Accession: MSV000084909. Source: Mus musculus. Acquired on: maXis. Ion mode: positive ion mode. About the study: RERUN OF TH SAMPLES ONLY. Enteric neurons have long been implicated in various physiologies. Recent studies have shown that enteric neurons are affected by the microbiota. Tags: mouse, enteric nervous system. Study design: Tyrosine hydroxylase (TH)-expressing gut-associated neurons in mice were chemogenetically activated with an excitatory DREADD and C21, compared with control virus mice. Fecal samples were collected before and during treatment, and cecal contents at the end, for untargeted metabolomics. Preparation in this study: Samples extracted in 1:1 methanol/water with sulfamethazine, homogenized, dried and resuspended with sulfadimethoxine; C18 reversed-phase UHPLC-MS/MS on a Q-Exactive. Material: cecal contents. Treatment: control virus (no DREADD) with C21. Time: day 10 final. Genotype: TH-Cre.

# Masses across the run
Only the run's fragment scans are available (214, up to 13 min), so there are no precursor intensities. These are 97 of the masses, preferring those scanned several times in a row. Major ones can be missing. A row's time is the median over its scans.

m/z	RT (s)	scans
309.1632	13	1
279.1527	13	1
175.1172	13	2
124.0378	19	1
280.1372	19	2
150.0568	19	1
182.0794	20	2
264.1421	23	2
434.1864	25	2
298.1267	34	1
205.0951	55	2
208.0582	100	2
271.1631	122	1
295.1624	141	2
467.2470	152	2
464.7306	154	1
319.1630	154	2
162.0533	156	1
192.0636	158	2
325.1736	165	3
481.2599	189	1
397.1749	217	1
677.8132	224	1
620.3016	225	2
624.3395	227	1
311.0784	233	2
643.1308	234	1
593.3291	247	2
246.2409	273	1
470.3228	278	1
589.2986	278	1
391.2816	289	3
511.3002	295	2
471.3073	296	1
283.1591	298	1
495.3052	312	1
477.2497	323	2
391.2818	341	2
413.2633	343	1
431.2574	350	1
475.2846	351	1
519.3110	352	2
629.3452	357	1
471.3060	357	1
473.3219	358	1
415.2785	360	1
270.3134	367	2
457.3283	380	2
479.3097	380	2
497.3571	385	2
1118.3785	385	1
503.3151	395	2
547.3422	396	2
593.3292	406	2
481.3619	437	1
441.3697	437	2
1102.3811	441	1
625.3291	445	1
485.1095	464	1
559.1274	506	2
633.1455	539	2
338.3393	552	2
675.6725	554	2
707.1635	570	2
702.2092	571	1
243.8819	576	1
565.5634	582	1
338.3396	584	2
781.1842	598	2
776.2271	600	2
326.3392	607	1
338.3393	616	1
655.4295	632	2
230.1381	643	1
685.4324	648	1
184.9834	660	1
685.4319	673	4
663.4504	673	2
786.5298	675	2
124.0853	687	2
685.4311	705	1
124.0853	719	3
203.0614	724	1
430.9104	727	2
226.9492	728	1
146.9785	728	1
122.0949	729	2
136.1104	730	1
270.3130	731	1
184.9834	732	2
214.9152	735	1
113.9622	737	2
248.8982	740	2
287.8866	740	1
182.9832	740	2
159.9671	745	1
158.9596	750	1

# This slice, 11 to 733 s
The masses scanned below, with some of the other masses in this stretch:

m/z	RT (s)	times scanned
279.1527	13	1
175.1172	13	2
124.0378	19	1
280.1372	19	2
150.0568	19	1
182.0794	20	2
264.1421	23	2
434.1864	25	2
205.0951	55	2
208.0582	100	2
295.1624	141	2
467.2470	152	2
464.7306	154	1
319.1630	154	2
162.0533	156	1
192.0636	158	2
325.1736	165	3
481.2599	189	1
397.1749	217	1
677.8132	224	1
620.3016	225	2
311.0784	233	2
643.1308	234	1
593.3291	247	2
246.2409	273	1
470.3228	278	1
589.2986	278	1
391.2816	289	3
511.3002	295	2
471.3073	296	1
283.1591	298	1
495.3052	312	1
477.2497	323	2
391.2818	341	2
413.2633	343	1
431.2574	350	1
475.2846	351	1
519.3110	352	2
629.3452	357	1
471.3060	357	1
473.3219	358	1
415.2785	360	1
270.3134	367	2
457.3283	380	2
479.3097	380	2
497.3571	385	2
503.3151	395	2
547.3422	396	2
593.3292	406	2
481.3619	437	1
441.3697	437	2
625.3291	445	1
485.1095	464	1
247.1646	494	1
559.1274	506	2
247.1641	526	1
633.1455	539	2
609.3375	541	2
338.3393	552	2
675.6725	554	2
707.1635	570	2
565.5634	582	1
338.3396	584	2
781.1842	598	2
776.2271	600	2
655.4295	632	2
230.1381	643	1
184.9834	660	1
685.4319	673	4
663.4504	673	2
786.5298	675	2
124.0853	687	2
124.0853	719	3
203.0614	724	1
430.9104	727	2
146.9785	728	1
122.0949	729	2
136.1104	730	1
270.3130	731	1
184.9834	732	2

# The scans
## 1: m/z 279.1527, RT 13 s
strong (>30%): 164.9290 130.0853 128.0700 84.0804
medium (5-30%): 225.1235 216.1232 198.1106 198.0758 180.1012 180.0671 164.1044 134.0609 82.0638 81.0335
Assigned product ions: 130.0853 C6H12NO2+, 128.0700 C6H10NO2+, 84.0804 C5H10N+, 81.0335 C5H5O+. Tentatively NC(CCCCNCC(=O)C(O)C(O)CO)C(=O)O (C11H22N2O6, [M+H]+). Class: Carboxylic acids and derivatives.
Structure candidates for C11H22N2O6 [M+H]+, most likely first: NC(CCCCNCC(=O)C(O)C(O)CO)C(=O)O 0.67; NC(CCCCNCC1(O)OCC(O)C1O)C(=O)O 0.03; something else 0.30

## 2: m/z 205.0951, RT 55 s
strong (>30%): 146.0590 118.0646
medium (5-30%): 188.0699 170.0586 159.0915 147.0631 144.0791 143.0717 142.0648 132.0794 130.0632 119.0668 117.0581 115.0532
Losses from the precursor: H2O + NH3 to 170.0586, C2H5NO2 to 130.0632. Likely Tryptophan, NC(Cc1c[nH]c2ccccc12)C(=O)O (C11H12N2O2, [M+H]+). Class: Indoles and derivatives.
Structure candidates for C11H12N2O2 [M+H]+, most likely first: Tryptophan, NC(Cc1c[nH]c2ccccc12)C(=O)O 0.72; something else 0.28

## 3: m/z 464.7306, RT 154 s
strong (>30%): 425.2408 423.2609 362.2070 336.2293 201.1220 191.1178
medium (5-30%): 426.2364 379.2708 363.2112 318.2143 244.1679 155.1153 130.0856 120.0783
Low-mass fragments fit 130.0856 C6H12NO2+.

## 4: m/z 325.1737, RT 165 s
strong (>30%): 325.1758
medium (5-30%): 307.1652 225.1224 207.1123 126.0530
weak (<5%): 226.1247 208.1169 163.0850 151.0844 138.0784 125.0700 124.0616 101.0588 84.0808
Ion C16H25N2O5+, likely [M+H]+ of C16H24N2O5; structure open. A better scan would help confirm this.

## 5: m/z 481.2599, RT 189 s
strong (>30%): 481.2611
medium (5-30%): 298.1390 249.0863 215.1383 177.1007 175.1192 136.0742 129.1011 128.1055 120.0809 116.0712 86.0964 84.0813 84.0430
Low-mass fragments fit 120.0809 C8H10N+, 86.0964 C5H12N+, 84.0430 C4H6NO+. Often a marker: 120.0809 (phenylalanine immonium), 86.0964 (leucine or isoleucine immonium), 84.0430 (glutamate or glutamine fragment); isomers are possible.

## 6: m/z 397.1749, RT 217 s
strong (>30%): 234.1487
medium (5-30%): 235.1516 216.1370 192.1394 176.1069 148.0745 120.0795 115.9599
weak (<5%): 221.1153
Ion formula probably C19H29N2O5S+. Class: Carboxylic acids and derivatives.

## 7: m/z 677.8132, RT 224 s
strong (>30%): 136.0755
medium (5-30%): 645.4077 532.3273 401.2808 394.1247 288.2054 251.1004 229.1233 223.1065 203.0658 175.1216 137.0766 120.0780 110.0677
Low-mass fragments fit 136.0755 C8H10NO+. Often a marker: 136.0755 (tyrosine immonium); isomers are possible.

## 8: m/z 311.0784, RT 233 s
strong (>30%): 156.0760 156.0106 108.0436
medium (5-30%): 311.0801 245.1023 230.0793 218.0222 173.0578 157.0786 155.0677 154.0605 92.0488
Fragments: 156.0760 C6H10N3O2+, 156.0106 C6H6NO2S+, 108.0436 C6H6NO+, 92.0488 C6H6N+. Likely Sulfadimethoxine, COc1cc(NS(=O)(=O)c2ccc(N)cc2)nc(OC)n1 (C12H14N4O4S, [M+H]+).
Structure candidates for C12H14N4O4S [M+H]+, most likely first: Sulfadimethoxine, COc1cc(NS(=O)(=O)c2ccc(N)cc2)nc(OC)n1 0.79; sulphamoprine, COc1cc(OC)nc(NS(=O)(=O)c2ccc(N)cc2)n1 0.09; Sulfadoxine, COc1ncnc(NS(=O)(=O)c2ccc(N)cc2)c1OC 0.05; something else 0.07

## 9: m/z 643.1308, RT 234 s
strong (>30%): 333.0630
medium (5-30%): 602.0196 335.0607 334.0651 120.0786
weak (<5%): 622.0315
Elutes with scan 8, and the two masses fit one molecule, C12H14N4O4S, as [M+H]+ there and [2M+Na]+ here. That would make the ion C24H28N8NaO8S2+.

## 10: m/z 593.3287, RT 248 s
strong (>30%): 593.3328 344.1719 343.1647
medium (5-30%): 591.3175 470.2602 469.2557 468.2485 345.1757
Assigned ions: 469.2557 C28H37O6+, 344.1719 C22H22N3O+, 343.1647 C19H23N2O4+. Ion C33H45N4O6+, likely [M+H]+ of C33H44N4O6; structure open.
Structure candidates for C33H44N4O6 [M+H]+, most likely first: CCC1=C(C)C(Cc2[nH]c(C=C3N=C(CC4NC(=O)C(C)C4CC)C(C)=C3CCC(=O)O)c(CCC(=O)O)c2C)NC1=O (in silico) 0.16; something else 0.84

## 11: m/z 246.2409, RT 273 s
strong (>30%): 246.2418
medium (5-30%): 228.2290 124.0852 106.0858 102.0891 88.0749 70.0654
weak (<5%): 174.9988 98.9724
Composition C14H32NO2+; not identified further. A better scan would help confirm this.

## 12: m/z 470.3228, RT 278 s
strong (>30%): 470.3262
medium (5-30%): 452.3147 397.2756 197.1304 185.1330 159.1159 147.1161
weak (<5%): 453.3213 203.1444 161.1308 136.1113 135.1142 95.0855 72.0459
Ion formula probably C29H44NO4+.

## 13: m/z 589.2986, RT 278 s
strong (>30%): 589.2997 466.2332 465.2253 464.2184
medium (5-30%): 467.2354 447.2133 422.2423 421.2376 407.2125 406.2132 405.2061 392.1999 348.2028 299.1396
Peaks explained: 465.2253 C28H33O6+, 464.2184 C31H30NO3+, 406.2132 C29H28NO+. Ion C33H41N4O6+, likely [M+H]+ of C33H40N4O6; structure open. Class: Tetrapyrroles and derivatives.
Structure candidates for C33H40N4O6 [M+H]+, most likely first: CC=C1C(=CC2=NC(=Cc3[nH]c(CC4NC(=O)C(CC)=C4C)c(C)c3CCC(=O)O)C(CCC(=O)O)=C2C)NC(=O)C1C (in silico) 0.13; something else 0.87

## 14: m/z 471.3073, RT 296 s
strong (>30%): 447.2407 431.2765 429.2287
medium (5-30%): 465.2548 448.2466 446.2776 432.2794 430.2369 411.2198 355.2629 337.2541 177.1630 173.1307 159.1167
Ion formula probably C29H43O5+. A better scan would help confirm this. Much of the strong signal is not assigned to this ion.

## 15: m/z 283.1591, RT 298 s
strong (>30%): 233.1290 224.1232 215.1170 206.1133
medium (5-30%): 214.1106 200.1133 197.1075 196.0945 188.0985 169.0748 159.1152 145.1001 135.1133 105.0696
No confident match or formula.

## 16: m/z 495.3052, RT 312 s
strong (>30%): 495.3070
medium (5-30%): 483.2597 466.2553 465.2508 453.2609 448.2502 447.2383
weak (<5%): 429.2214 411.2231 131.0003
Losses from the precursor: C3H6 to 453.2609. Composition C29H44NaO5+; not identified further. This ion alone may not settle the call.

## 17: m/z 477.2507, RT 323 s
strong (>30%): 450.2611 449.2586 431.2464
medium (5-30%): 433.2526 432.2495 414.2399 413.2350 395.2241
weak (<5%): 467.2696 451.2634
Losses from the precursor: CH2O2 to 431.2464, CH2O2 + H2O to 413.2350.

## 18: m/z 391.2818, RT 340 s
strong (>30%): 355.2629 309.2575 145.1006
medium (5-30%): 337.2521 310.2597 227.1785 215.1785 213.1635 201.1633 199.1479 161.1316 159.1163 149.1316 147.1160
[M+H]+, C24H38O4, CC(CCC(=O)O)C1CCC2C3CCC4CC(O)CCC4(C)C3CC(=O)C12C, 12-Ketolithocholic acid [level 2]

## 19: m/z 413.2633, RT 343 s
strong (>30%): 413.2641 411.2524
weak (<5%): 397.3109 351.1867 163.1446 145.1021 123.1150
Comes out with scan 18, and the two masses fit one molecule, C24H38O4, as [M+H]+ there and [M+Na]+ here. That would make the ion C24H38NaO4+.

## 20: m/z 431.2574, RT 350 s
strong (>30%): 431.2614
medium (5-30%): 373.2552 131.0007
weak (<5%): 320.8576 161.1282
Ion C20H40NaO8+, likely [M+Na]+ of C20H40O8; structure open. A better scan would help confirm this.
Structure candidates for C20H40O8 [M+Na]+, most likely first: CCCCCCCCOCCOCCOCCOCCOCCOCC(=O)O 0.37; something else 0.63

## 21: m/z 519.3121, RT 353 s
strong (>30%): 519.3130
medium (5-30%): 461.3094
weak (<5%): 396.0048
Tentatively CCCCCCCCOCCOCCOCCOCCOCCOCCOCCOCC(=O)O (C24H48O10, [M+Na]+). A better scan would help confirm this.
Structure candidates for C24H48O10 [M+Na]+, most likely first: CCCCCCCCOCCOCCOCCOCCOCCOCCOCCOCC(=O)O 0.54; something else 0.46

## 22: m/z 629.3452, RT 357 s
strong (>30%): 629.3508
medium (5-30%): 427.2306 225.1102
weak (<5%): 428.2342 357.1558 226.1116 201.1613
Peaks explained: 427.2306 C22H35O8+, 225.1102 C12H17O4+. Ion formula probably C30H54NaO12+.

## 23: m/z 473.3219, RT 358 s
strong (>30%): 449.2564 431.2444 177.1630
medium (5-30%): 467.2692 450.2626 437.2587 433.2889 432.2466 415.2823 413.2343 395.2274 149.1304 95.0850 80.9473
Ion formula probably C29H45O5+. A better scan would help confirm this. Much of the strong signal is not assigned to this ion.

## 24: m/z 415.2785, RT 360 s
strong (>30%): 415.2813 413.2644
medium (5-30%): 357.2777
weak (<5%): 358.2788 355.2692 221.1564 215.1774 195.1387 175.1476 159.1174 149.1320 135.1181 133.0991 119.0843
Composition C24H40NaO4+; not identified further.

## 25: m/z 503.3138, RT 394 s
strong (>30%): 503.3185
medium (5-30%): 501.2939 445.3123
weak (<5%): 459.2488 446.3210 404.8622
Ion C24H48NaO9+, likely [M+Na]+ of C24H48O9; structure open. A better scan would help confirm this.
Structure candidates for C24H48O9 [M+Na]+, most likely first: CCCCCCCCCCOCCOCCOCCOCCOCCOCCOCC(=O)O 0.33; something else 0.67

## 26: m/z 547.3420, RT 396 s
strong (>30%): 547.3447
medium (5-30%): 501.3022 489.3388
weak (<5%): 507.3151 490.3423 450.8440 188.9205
Losses from the precursor: C2H6O to 501.3022. Ion C26H52NaO10+, likely [M+Na]+ of C26H52O10; structure open. A better scan would help confirm this.
Structure candidates for C26H52O10 [M+Na]+, most likely first: CCCCCCCCCCOCCOCCOCCOCCOCCOCCOCCOCC(=O)O 0.37; something else 0.63

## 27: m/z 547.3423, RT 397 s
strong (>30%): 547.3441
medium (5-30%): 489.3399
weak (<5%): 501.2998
Losses from the precursor: C2H6O to 501.2998. Ion C26H52NaO10+, likely [M+Na]+ of C26H52O10; structure open. A better scan would help confirm this.
Structure candidates for C26H52O10 [M+Na]+, most likely first: CCCCCCCCCCOCCOCCOCCOCCOCCOCCOCCOCC(=O)O 0.37; something else 0.63

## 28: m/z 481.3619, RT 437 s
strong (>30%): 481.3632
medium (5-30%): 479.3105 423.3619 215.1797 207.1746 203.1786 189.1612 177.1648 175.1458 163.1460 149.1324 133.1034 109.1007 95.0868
Composition C30H50NaO3+; not identified further. A better scan would help confirm this.

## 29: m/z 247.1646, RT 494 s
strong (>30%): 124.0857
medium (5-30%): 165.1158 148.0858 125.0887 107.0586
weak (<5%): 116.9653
Ion formula probably C12H19N6+. A better scan would help confirm this.

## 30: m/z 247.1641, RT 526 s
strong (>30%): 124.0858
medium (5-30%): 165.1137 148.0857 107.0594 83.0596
Assigned product ions: 148.0857 C8H10N3+, 124.0858 C6H10N3+, 107.0594 C6H7N2+, 83.0596 C4H7N2+. Ion formula probably C12H19N6+.

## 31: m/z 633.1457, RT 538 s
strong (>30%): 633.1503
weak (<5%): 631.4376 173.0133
Likely siloxane background ion. A better scan would help confirm this.

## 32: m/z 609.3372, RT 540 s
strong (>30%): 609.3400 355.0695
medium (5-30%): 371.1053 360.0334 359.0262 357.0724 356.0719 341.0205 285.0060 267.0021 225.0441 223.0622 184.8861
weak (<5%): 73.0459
Likely siloxane background ion.

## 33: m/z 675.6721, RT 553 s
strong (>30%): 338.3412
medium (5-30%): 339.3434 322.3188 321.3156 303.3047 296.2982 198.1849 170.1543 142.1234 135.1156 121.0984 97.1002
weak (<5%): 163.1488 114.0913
Composition C44H87N2O2+; not identified further. A better scan would help confirm this.

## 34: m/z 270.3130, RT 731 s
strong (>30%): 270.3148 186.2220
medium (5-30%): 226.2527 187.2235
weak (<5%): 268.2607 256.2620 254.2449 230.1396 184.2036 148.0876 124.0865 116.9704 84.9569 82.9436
Composition C18H40N+; not identified further. A better scan would help confirm this.

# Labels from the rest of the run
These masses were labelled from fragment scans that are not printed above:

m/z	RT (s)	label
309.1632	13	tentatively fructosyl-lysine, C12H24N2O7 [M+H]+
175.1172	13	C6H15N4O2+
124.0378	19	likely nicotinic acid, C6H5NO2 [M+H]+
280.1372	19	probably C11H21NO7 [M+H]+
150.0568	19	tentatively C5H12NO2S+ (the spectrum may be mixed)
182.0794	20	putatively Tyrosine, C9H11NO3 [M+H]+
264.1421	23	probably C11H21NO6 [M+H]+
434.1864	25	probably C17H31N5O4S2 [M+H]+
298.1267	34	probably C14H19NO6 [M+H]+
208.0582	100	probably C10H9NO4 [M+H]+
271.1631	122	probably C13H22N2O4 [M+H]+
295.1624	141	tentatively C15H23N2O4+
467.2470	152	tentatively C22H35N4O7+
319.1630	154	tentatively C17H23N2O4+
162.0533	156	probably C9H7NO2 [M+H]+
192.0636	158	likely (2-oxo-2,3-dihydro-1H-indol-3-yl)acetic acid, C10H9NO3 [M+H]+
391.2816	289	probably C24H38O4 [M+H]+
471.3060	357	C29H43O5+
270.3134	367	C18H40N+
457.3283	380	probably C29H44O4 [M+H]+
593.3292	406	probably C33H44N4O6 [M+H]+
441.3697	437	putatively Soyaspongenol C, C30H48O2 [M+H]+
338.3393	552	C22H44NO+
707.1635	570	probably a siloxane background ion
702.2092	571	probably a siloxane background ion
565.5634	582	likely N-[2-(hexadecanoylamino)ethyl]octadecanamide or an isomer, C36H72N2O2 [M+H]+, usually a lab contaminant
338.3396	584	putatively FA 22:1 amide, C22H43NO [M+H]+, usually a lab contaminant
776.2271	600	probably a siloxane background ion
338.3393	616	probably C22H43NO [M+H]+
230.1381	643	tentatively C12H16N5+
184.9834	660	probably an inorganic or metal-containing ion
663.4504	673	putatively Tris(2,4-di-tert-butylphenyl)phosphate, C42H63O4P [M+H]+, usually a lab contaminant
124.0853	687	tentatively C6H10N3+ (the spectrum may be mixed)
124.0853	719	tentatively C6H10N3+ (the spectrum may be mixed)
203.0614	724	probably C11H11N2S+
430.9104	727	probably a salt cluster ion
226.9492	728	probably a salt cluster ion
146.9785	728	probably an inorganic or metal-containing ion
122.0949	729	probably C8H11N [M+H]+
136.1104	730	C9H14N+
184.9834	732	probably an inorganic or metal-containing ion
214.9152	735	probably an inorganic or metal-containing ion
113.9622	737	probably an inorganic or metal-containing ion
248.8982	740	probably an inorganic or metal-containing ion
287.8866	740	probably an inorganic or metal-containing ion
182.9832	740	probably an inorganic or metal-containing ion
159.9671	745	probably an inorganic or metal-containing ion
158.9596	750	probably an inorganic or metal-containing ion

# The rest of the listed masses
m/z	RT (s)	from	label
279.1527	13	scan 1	tentatively NC(CCCCNCC(=O)C(O)C(O)CO)C(=O)O, C11H22N2O6 [M+H]+
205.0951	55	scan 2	likely Tryptophan, C11H12N2O2 [M+H]+
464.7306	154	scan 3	no label
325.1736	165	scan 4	probably C16H24N2O5 [M+H]+
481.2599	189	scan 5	no label
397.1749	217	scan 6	tentatively C19H29N2O5S+
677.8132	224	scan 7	no label
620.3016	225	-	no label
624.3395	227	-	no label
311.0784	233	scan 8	likely Sulfadimethoxine, C12H14N4O4S [M+H]+, often an added standard
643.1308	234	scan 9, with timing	probably [2M+Na]+ of the molecule that gives 311.0784 (likely Sulfadimethoxine), often an added standard
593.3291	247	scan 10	probably C33H44N4O6 [M+H]+
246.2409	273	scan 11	probably C14H32NO2+
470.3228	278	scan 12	tentatively C29H44NO4+
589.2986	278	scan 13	probably C33H40N4O6 [M+H]+
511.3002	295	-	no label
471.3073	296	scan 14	tentatively C29H43O5+ (the spectrum may be mixed)
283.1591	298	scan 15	no label
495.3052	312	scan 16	probably C29H44NaO5+
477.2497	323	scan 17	no label
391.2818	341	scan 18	putatively 12-Ketolithocholic acid, C24H38O4 [M+H]+
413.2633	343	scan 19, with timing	probably [M+Na]+ of the molecule that gives 391.2818 (putatively 12-Ketolithocholic acid)
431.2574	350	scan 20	probably C20H40O8 [M+Na]+
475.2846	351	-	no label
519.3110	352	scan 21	tentatively CCCCCCCCOCCOCCOCCOCCOCCOCCOCCOCC(=O)O, C24H48O10 [M+Na]+, usually a lab contaminant
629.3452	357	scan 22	tentatively C30H54NaO12+
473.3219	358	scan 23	tentatively C29H45O5+ (the spectrum may be mixed)
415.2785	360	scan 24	probably C24H40NaO4+
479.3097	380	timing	probably [M+Na]+ of the molecule that gives 457.3283 (C29H44O4)
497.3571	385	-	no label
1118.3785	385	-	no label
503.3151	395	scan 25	probably C24H48O9 [M+Na]+
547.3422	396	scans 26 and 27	probably C26H52O10 [M+Na]+
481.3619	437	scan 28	probably C30H50NaO3+
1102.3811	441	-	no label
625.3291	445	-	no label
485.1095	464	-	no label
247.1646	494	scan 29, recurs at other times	tentatively C12H19N6+ (perhaps background, or a peak's tail)
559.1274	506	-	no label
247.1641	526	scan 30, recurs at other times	tentatively C12H19N6+ (perhaps background, or a peak's tail)
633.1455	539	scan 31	probably a siloxane background ion
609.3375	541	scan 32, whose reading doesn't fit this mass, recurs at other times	no label (perhaps background, or a peak's tail)
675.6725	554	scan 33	probably C44H87N2O2+
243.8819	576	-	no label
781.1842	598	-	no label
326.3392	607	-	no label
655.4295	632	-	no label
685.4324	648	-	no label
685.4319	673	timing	probably [M+Na]+ of the molecule that gives 663.4504 (putatively Tris(2,4-di-tert-butylphenyl)phosphate), usually a lab contaminant
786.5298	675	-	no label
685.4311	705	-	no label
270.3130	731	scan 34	probably C18H40N+

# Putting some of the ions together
- At 233 s, 2 masses probably come from one molecule, likely Sulfadimethoxine (C12H14N4O4S), often an added standard: 311.0784 [M+H]+ and 643.1308 [2M+Na]+.
- At 341 s, 2 masses probably come from one molecule, putatively 12-Ketolithocholic acid (C24H38O4): 391.2818 [M+H]+ and 413.2633 [M+Na]+.
- At 380 s, 2 masses probably come from one molecule, C29H44O4: 457.3283 [M+H]+ and 479.3097 [M+Na]+.
- At 673 s, 2 masses probably come from one molecule, putatively Tris(2,4-di-tert-butylphenyl)phosphate (C42H63O4P), usually a lab contaminant: 663.4504 [M+H]+ and 685.4319 [M+Na]+.